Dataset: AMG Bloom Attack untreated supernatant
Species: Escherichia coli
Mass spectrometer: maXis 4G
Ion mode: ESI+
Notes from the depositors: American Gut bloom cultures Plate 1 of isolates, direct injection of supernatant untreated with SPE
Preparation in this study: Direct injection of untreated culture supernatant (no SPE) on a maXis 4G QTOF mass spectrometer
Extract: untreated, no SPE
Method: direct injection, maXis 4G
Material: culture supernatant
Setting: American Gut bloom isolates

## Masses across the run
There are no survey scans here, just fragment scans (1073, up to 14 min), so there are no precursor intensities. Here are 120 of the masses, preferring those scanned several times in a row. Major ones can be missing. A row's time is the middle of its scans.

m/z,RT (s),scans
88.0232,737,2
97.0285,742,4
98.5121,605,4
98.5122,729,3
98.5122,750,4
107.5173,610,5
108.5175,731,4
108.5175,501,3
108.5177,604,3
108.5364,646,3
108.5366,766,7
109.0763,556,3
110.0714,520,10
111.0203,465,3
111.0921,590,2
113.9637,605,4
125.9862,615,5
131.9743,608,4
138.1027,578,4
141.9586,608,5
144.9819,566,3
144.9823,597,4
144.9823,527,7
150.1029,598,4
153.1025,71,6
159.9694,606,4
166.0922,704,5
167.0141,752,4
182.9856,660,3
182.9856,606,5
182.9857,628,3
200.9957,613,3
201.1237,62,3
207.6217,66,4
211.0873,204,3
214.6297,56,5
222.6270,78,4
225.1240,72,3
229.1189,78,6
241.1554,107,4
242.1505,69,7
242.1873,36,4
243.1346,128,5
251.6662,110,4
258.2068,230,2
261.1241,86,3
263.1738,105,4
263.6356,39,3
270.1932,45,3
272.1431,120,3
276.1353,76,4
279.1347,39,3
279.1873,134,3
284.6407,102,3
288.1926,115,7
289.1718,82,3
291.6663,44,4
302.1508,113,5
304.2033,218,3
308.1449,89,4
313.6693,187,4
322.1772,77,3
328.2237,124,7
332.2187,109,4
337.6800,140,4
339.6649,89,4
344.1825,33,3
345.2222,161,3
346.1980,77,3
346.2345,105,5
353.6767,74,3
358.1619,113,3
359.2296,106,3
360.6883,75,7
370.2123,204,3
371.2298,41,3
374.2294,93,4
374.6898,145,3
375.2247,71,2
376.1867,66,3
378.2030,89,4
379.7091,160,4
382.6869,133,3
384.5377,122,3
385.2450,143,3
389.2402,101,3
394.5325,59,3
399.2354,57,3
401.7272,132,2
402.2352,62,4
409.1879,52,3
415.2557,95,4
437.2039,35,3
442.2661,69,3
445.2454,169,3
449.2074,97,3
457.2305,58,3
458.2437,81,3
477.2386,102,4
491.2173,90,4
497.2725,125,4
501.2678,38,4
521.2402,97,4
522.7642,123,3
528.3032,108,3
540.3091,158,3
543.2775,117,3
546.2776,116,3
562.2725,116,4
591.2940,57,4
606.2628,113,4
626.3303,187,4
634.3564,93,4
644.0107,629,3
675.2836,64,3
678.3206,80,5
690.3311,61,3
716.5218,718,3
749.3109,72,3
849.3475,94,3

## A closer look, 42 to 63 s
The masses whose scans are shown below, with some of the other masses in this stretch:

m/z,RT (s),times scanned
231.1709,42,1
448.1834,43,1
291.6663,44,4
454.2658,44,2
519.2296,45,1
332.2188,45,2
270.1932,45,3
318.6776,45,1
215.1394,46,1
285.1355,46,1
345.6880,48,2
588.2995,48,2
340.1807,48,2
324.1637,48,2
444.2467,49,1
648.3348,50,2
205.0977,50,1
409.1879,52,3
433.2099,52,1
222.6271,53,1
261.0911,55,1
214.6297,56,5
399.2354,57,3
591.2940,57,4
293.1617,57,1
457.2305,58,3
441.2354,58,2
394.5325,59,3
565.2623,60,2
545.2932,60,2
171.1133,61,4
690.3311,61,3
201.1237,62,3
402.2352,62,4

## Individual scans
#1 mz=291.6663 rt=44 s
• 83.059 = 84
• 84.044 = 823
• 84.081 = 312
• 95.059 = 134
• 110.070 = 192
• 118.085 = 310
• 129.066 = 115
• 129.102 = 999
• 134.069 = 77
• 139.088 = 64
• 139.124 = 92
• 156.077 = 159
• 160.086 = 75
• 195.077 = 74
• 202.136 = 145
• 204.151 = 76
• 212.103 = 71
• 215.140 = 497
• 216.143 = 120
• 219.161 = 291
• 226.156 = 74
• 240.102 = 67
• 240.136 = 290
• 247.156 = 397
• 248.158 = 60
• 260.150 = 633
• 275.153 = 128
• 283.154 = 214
Small ions: 84.081 C5H10N+, 84.044 C4H6NO+. Commonly read as 84.081 (lysine or pipecolate immonium), 84.044 (glutamate or glutamine fragment), though other structures fit.

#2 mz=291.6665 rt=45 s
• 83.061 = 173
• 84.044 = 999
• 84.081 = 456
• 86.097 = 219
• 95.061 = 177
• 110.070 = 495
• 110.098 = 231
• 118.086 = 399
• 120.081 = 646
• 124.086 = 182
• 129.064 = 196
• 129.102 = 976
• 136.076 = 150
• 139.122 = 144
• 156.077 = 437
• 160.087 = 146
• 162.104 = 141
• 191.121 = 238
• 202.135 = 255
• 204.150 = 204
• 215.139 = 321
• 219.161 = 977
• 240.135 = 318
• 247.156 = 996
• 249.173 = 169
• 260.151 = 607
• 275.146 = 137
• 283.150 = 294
Small ions: 86.097 C5H12N+, 84.081 C5H10N+, 84.044 C4H6NO+, 83.061 C4H7N2+. Commonly read as 86.097 (leucine or isoleucine immonium), 84.081 (lysine or pipecolate immonium), 84.044 (glutamate or glutamine fragment), though other structures fit.

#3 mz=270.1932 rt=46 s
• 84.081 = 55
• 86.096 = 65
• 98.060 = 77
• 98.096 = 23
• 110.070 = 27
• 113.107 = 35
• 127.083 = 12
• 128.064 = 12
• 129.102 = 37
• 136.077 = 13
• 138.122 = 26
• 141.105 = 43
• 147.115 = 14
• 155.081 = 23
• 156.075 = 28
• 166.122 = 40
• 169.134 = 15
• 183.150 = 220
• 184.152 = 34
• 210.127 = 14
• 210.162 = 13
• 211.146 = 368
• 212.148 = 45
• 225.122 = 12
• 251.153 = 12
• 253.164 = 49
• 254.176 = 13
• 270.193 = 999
Ion C12H24N5O2+, likely [M+H]+ of C12H23N5O2; structure open. Confidence 0.95. Likely class: Carboxylic acids and derivatives.
Chance of each structure for C12H23N5O2 [M+H]+: 0.49 cyclo(L-Leu-Arg), CC(C)CC1NC(=O)C(CCCNC(=N)N)NC1=O; 0.08 CCC(C)C1NC(=O)C(CCCNC(=N)N)NC1=O (in silico); 0.43 other
Annotated peaks: 84.081 = C5H10N+; 86.096 = C5H12N+; 98.060 = C5H8NO+; 98.096 = C6H12N+; 113.107 = C6H13N2+; 129.102 = C6H13N2O+; 169.134 = C9H17N2O+; 183.150 = C10H19N2O+ loss of C2H5N3O; 253.164 = C12H21N4O2+ loss of NH3; 270.193 = C12H24N5O2+ (precursor)

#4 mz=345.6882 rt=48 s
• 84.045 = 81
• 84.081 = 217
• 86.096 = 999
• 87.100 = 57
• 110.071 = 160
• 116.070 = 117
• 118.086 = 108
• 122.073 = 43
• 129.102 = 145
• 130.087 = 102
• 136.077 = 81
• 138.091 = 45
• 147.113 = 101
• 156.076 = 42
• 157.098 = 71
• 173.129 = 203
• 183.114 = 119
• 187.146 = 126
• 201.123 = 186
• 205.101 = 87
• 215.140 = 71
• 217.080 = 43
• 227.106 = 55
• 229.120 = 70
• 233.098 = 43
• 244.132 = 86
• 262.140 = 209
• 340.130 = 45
Small ions: 130.087 C6H12NO2+, 118.086 C5H12NO2+, 116.070 C5H10NO2+, 86.096 C5H12N+, 84.081 C5H10N+, 84.045 C4H6NO+. Commonly read as 86.096 (leucine or isoleucine immonium), 84.081 (lysine or pipecolate immonium), though other structures fit.

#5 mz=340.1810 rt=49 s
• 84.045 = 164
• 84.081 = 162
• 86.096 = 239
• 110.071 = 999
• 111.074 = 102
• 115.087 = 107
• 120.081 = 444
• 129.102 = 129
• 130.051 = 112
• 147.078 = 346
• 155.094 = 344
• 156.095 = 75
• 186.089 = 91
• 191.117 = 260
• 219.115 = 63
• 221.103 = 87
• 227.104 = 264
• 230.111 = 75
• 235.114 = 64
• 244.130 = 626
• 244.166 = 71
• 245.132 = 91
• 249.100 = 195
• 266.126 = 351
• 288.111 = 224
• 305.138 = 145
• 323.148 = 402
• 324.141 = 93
Small ions: 120.081 C8H10N+, 115.087 C5H11N2O+, 110.071 C5H8N3+, 86.096 C5H12N+, 84.081 C5H10N+, 84.045 C4H6NO+. Commonly read as 120.081 (phenylalanine immonium), 110.071 (histidine immonium), 86.096 (leucine or isoleucine immonium), though other structures fit.

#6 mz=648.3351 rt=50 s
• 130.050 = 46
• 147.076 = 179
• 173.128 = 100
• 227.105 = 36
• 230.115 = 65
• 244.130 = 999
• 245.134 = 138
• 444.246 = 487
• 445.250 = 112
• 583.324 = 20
Small ions: 147.076 C5H11N2O3+. Candidate ion formulas, none certain: C29H50N3O13+, score 0.09.

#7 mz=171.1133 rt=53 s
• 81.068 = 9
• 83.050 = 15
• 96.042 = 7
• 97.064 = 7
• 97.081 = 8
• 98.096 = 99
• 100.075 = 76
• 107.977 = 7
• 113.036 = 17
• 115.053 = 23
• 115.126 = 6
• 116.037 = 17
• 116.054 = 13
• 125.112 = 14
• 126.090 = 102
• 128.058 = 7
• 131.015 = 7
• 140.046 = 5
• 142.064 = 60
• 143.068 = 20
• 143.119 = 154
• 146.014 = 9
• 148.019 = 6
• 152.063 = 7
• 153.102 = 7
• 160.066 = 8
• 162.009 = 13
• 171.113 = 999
Ion C8H15N2O2+, likely [M+H]+ of C8H14N2O2; structure open. This scan alone may not settle the call. Confidence 0.91.
Chance of each structure for C8H14N2O2 [M+H]+: 0.24 3-(2-methylpropyl)piperazine-2,5-dione, CC(C)CC1NC(=O)CNC1=O; 0.09 CCC(C)C1NC(=O)CNC1=O; 0.06 2-methyl-5-propan-2-yl-2,5-dihydropyrazine-3,6-diol, CC1N=C(O)C(C(C)C)N=C1O; 0.61 other
Annotated peaks: 83.050 = C5H7O+ loss of C3H8N2O; 98.096 = C6H12N+ loss of C2H3NO2; 100.075 = C5H10NO+ loss of C3H5NO; 143.119 = C7H15N2O+ loss of CO; 153.102 = C8H13N2O+ loss of H2O; 171.113 = C8H15N2O2+ (precursor)

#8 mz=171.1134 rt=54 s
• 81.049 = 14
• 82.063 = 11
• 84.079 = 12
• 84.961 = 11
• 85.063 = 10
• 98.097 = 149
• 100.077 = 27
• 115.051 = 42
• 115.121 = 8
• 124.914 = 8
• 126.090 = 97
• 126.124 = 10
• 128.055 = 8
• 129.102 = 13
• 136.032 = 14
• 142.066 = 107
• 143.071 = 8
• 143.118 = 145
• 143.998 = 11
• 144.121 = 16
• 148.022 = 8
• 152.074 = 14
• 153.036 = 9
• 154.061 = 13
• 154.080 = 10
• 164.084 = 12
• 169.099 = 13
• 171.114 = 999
Ion C8H15N2O2+, likely [M+H]+ of C8H14N2O2; structure open. Confidence 0.91. Likely class: Carboxylic acids and derivatives. This scan alone may not settle the call.
Chance of each structure for C8H14N2O2 [M+H]+: 0.24 3-(2-methylpropyl)piperazine-2,5-dione, CC(C)CC1NC(=O)CNC1=O; 0.09 CCC(C)C1NC(=O)CNC1=O; 0.06 2-methyl-5-propan-2-yl-2,5-dihydropyrazine-3,6-diol, CC1N=C(O)C(C(C)C)N=C1O; 0.61 other
Annotated peaks: 98.097 = C6H12N+ loss of C2H3NO2; 115.051 = C4H7N2O2+ loss of C4H8; 126.090 = C7H12NO+ loss of CH3NO; 129.102 = C6H13N2O+ loss of C2H2O; 143.118 = C7H15N2O+ loss of CO; 171.114 = C8H15N2O2+ (precursor)

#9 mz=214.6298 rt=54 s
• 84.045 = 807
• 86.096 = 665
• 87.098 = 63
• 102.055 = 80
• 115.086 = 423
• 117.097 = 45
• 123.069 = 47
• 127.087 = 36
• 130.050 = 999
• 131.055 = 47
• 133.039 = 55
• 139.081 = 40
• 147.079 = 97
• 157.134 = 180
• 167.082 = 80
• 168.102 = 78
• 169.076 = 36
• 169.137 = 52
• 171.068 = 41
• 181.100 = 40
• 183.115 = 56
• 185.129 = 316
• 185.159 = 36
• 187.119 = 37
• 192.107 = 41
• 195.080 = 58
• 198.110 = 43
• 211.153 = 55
Unassigned.

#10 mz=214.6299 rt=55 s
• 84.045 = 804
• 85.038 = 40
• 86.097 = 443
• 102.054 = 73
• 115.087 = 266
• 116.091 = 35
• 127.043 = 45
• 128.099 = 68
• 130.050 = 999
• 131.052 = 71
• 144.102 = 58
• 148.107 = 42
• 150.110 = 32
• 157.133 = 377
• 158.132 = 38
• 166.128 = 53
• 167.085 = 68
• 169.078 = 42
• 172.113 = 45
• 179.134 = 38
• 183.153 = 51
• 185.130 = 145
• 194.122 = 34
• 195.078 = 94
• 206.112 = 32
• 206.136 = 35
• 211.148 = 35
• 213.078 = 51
Unassigned.

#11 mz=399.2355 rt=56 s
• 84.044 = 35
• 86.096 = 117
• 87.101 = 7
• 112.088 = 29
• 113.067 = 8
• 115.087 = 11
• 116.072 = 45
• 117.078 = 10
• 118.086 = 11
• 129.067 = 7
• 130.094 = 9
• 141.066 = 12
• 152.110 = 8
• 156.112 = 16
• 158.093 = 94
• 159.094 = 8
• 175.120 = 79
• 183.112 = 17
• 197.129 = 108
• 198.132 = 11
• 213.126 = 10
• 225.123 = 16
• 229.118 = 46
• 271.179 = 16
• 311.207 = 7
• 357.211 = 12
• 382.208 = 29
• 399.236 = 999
Ion C17H31N6O5+, likely [M+H]+ of C17H30N6O5; structure open. Confidence 0.93. Likely class: Polypeptides.
Chance of each structure for C17H30N6O5 [M+H]+: 0.13 CC(C)CC(NC(=O)C1CCC(=O)N1)C(=O)NC(CCCN=C(N)N)C(=O)O; 0.08 Pyroglutamylisoleucylarginine, CCC(C)C(NC(=O)C1CCC(=O)N1)C(=O)NC(CCCN=C(N)N)C(=O)O; 0.79 other
Annotated peaks: 84.044 = C4H6NO+; 86.096 = C5H12N+; 115.087 = C5H11N2O+; 116.072 = C5H10NO2+; 118.086 = C5H12NO2+; 129.067 = C5H9N2O2+; 141.066 = C6H9N2O2+; 156.112 = C7H14N3O+; 158.093 = C6H12N3O2+; 175.120 = C6H15N4O2+; 183.112 = C9H15N2O2+; 197.129 = C10H17N2O2+; 225.123 = C11H17N2O3+; 229.118 = C10H17N2O4+; 311.207 = C15H27N4O3+ loss of C2H4N2O2; 382.208 = C17H28N5O5+ loss of NH3; 399.236 = C17H31N6O5+ (precursor)

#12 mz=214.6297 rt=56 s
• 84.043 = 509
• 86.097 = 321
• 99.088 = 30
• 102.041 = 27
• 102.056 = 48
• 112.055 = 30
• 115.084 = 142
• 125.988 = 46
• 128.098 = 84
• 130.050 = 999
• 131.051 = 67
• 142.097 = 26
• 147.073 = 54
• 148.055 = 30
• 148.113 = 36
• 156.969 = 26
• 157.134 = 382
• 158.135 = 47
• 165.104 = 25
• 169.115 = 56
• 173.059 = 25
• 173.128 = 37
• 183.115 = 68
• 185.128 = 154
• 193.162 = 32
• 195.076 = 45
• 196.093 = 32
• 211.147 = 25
Unassigned.

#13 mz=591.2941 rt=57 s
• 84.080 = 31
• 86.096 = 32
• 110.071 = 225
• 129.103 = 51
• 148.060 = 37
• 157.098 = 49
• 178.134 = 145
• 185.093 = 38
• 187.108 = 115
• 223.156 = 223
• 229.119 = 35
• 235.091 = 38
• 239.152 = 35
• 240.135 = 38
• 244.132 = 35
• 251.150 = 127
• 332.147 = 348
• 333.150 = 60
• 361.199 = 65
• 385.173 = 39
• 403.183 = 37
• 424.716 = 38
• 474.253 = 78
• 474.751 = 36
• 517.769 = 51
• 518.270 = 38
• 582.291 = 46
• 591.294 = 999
Small ions: 129.103 C6H13N2O+, 86.096 C5H12N+, 84.080 C5H10N+.

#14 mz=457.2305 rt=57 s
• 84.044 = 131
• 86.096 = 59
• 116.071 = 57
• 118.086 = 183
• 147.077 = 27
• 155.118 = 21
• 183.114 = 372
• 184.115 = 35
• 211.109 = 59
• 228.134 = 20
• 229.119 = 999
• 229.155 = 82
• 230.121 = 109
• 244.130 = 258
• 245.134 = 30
Tentatively Pyroglutamylvaline, CC(C)C(NC(=O)C1CCC(=O)N1)C(=O)O or a related isomer (C10H16N2O4, [2M+H]+). Confidence 0.56. Likely class: Carboxylic acids and derivatives. Another ion of the same compound would help confirm this.
Annotated peaks: 84.044 = C4H6NO+; 86.096 = C5H12N+; 116.071 = C5H10NO2+; 118.086 = C5H12NO2+; 183.114 = C9H15N2O2+; 229.119 = C10H17N2O4+; 229.155 = C11H21N2O3+; 244.130 = C10H18N3O4+

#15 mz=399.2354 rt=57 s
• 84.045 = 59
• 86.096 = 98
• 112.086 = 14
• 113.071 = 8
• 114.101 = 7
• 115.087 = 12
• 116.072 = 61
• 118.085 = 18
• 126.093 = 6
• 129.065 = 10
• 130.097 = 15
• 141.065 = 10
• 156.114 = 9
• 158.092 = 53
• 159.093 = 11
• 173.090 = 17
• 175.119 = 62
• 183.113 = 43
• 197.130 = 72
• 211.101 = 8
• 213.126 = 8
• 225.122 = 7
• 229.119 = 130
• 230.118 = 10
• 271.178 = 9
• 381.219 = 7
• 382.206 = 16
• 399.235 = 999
Tentative composition C17H31N6O5+. Confidence 0.54.
Annotated peaks: 84.045 = C4H6NO+; 86.096 = C5H12N+; 112.086 = C5H10N3+; 113.071 = C5H9N2O+; 115.087 = C5H11N2O+; 116.072 = C5H10NO2+; 130.097 = C5H12N3O+; 156.114 = C7H14N3O+; 158.092 = C6H12N3O2+; 175.119 = C6H15N4O2+; 183.113 = C9H15N2O2+; 197.130 = C10H17N2O2+; 229.119 = C10H17N2O4+; 230.118 = C14H16NO2+; 399.235 = C17H31N6O5+ (precursor)

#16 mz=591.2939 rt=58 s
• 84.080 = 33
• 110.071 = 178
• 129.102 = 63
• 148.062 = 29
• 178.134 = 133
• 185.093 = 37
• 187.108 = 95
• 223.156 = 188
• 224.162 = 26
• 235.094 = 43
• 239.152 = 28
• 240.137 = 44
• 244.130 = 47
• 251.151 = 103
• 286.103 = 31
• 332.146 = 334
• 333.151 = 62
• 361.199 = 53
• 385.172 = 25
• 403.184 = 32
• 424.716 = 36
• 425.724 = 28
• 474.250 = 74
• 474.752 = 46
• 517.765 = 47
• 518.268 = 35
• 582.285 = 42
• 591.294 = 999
Small ions: 84.080 C5H10N+.

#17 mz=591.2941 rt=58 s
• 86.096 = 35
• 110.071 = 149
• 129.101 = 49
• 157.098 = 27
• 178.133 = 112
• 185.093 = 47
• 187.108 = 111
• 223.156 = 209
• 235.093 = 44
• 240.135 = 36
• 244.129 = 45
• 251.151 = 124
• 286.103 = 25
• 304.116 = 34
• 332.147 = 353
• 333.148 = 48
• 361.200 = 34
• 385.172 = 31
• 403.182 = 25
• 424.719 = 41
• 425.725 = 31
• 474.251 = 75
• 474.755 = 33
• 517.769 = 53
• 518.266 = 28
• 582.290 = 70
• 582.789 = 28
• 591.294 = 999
Small ions: 110.071 C5H8N3+, 86.096 C5H12N+. Commonly read as 110.071 (histidine immonium), though other structures fit.

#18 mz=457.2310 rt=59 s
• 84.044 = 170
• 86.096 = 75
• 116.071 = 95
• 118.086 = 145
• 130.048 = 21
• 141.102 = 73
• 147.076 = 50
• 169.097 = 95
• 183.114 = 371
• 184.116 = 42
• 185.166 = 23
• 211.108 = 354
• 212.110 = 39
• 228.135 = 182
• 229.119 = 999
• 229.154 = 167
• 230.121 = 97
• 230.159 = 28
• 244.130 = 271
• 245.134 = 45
Tentative composition C20H33N4O8+. Confidence 0.87. Likely class: Carboxylic acids and derivatives. Another ion of the same compound would help confirm this.
Annotated peaks: 84.044 = C4H6NO+; 86.096 = C5H12N+; 116.071 = C5H10NO2+; 118.086 = C5H12NO2+; 141.102 = C7H13N2O+; 147.076 = C5H11N2O3+; 169.097 = C8H13N2O2+; 183.114 = C9H15N2O2+; 211.108 = C10H15N2O3+; 228.135 = C10H18N3O3+; 229.119 = C10H17N2O4+; 229.154 = C11H21N2O3+; 244.130 = C10H18N3O4+

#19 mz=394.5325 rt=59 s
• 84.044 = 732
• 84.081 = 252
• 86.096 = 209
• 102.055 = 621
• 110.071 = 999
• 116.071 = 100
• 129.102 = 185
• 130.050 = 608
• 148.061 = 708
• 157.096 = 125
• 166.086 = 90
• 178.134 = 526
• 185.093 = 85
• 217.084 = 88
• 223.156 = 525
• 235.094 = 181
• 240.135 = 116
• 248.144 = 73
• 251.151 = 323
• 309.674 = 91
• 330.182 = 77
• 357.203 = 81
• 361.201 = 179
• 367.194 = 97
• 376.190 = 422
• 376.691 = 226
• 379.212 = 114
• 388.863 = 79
Small ions: 130.050 C5H8NO3+, 116.071 C5H10NO2+, 110.071 C5H8N3+, 102.055 C4H8NO2+, 86.096 C5H12N+, 84.081 C5H10N+, 84.044 C4H6NO+. Commonly read as 110.071 (histidine immonium), 86.096 (leucine or isoleucine immonium), 84.081 (lysine or pipecolate immonium), though other structures fit.

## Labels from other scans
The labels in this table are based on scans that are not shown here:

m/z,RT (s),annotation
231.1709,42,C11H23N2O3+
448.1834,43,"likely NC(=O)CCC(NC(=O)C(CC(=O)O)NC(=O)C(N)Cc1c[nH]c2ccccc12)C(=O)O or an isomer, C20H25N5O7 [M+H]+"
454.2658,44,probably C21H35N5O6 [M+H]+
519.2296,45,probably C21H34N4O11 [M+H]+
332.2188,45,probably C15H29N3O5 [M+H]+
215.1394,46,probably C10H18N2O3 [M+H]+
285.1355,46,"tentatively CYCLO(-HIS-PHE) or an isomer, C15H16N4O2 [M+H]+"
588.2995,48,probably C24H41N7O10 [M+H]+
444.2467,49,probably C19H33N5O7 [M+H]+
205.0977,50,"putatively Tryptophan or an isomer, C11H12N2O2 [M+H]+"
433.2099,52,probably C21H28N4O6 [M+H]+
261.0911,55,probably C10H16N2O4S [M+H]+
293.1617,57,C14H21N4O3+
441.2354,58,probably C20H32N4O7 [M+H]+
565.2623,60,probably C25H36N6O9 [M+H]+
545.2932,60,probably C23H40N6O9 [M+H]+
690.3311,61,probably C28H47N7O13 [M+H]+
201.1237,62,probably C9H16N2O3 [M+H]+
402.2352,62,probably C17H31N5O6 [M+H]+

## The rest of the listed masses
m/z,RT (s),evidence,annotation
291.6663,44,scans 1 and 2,unknown
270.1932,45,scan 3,probably C12H23N5O2 [M+H]+
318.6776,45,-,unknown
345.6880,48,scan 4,unknown
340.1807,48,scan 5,unknown
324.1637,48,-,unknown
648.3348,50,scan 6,unknown
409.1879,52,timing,probably [2M+H]+ of the molecule that gives 205.0977 (putatively Tryptophan or an isomer)
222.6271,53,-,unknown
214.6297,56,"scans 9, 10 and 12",unknown
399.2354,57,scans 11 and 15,probably C17H30N6O5 [M+H]+
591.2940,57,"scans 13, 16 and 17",unknown
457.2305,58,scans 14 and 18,"tentatively Pyroglutamylvaline or an isomer, C10H16N2O4 [2M+H]+"
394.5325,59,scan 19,unknown
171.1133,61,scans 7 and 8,probably C8H14N2O2 [M+H]+

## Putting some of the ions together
- At 50 s, 2 masses probably come from one molecule, putatively Tryptophan or an isomer (C11H12N2O2): 205.0977 [M+H]+ and 409.1879 [2M+H]+.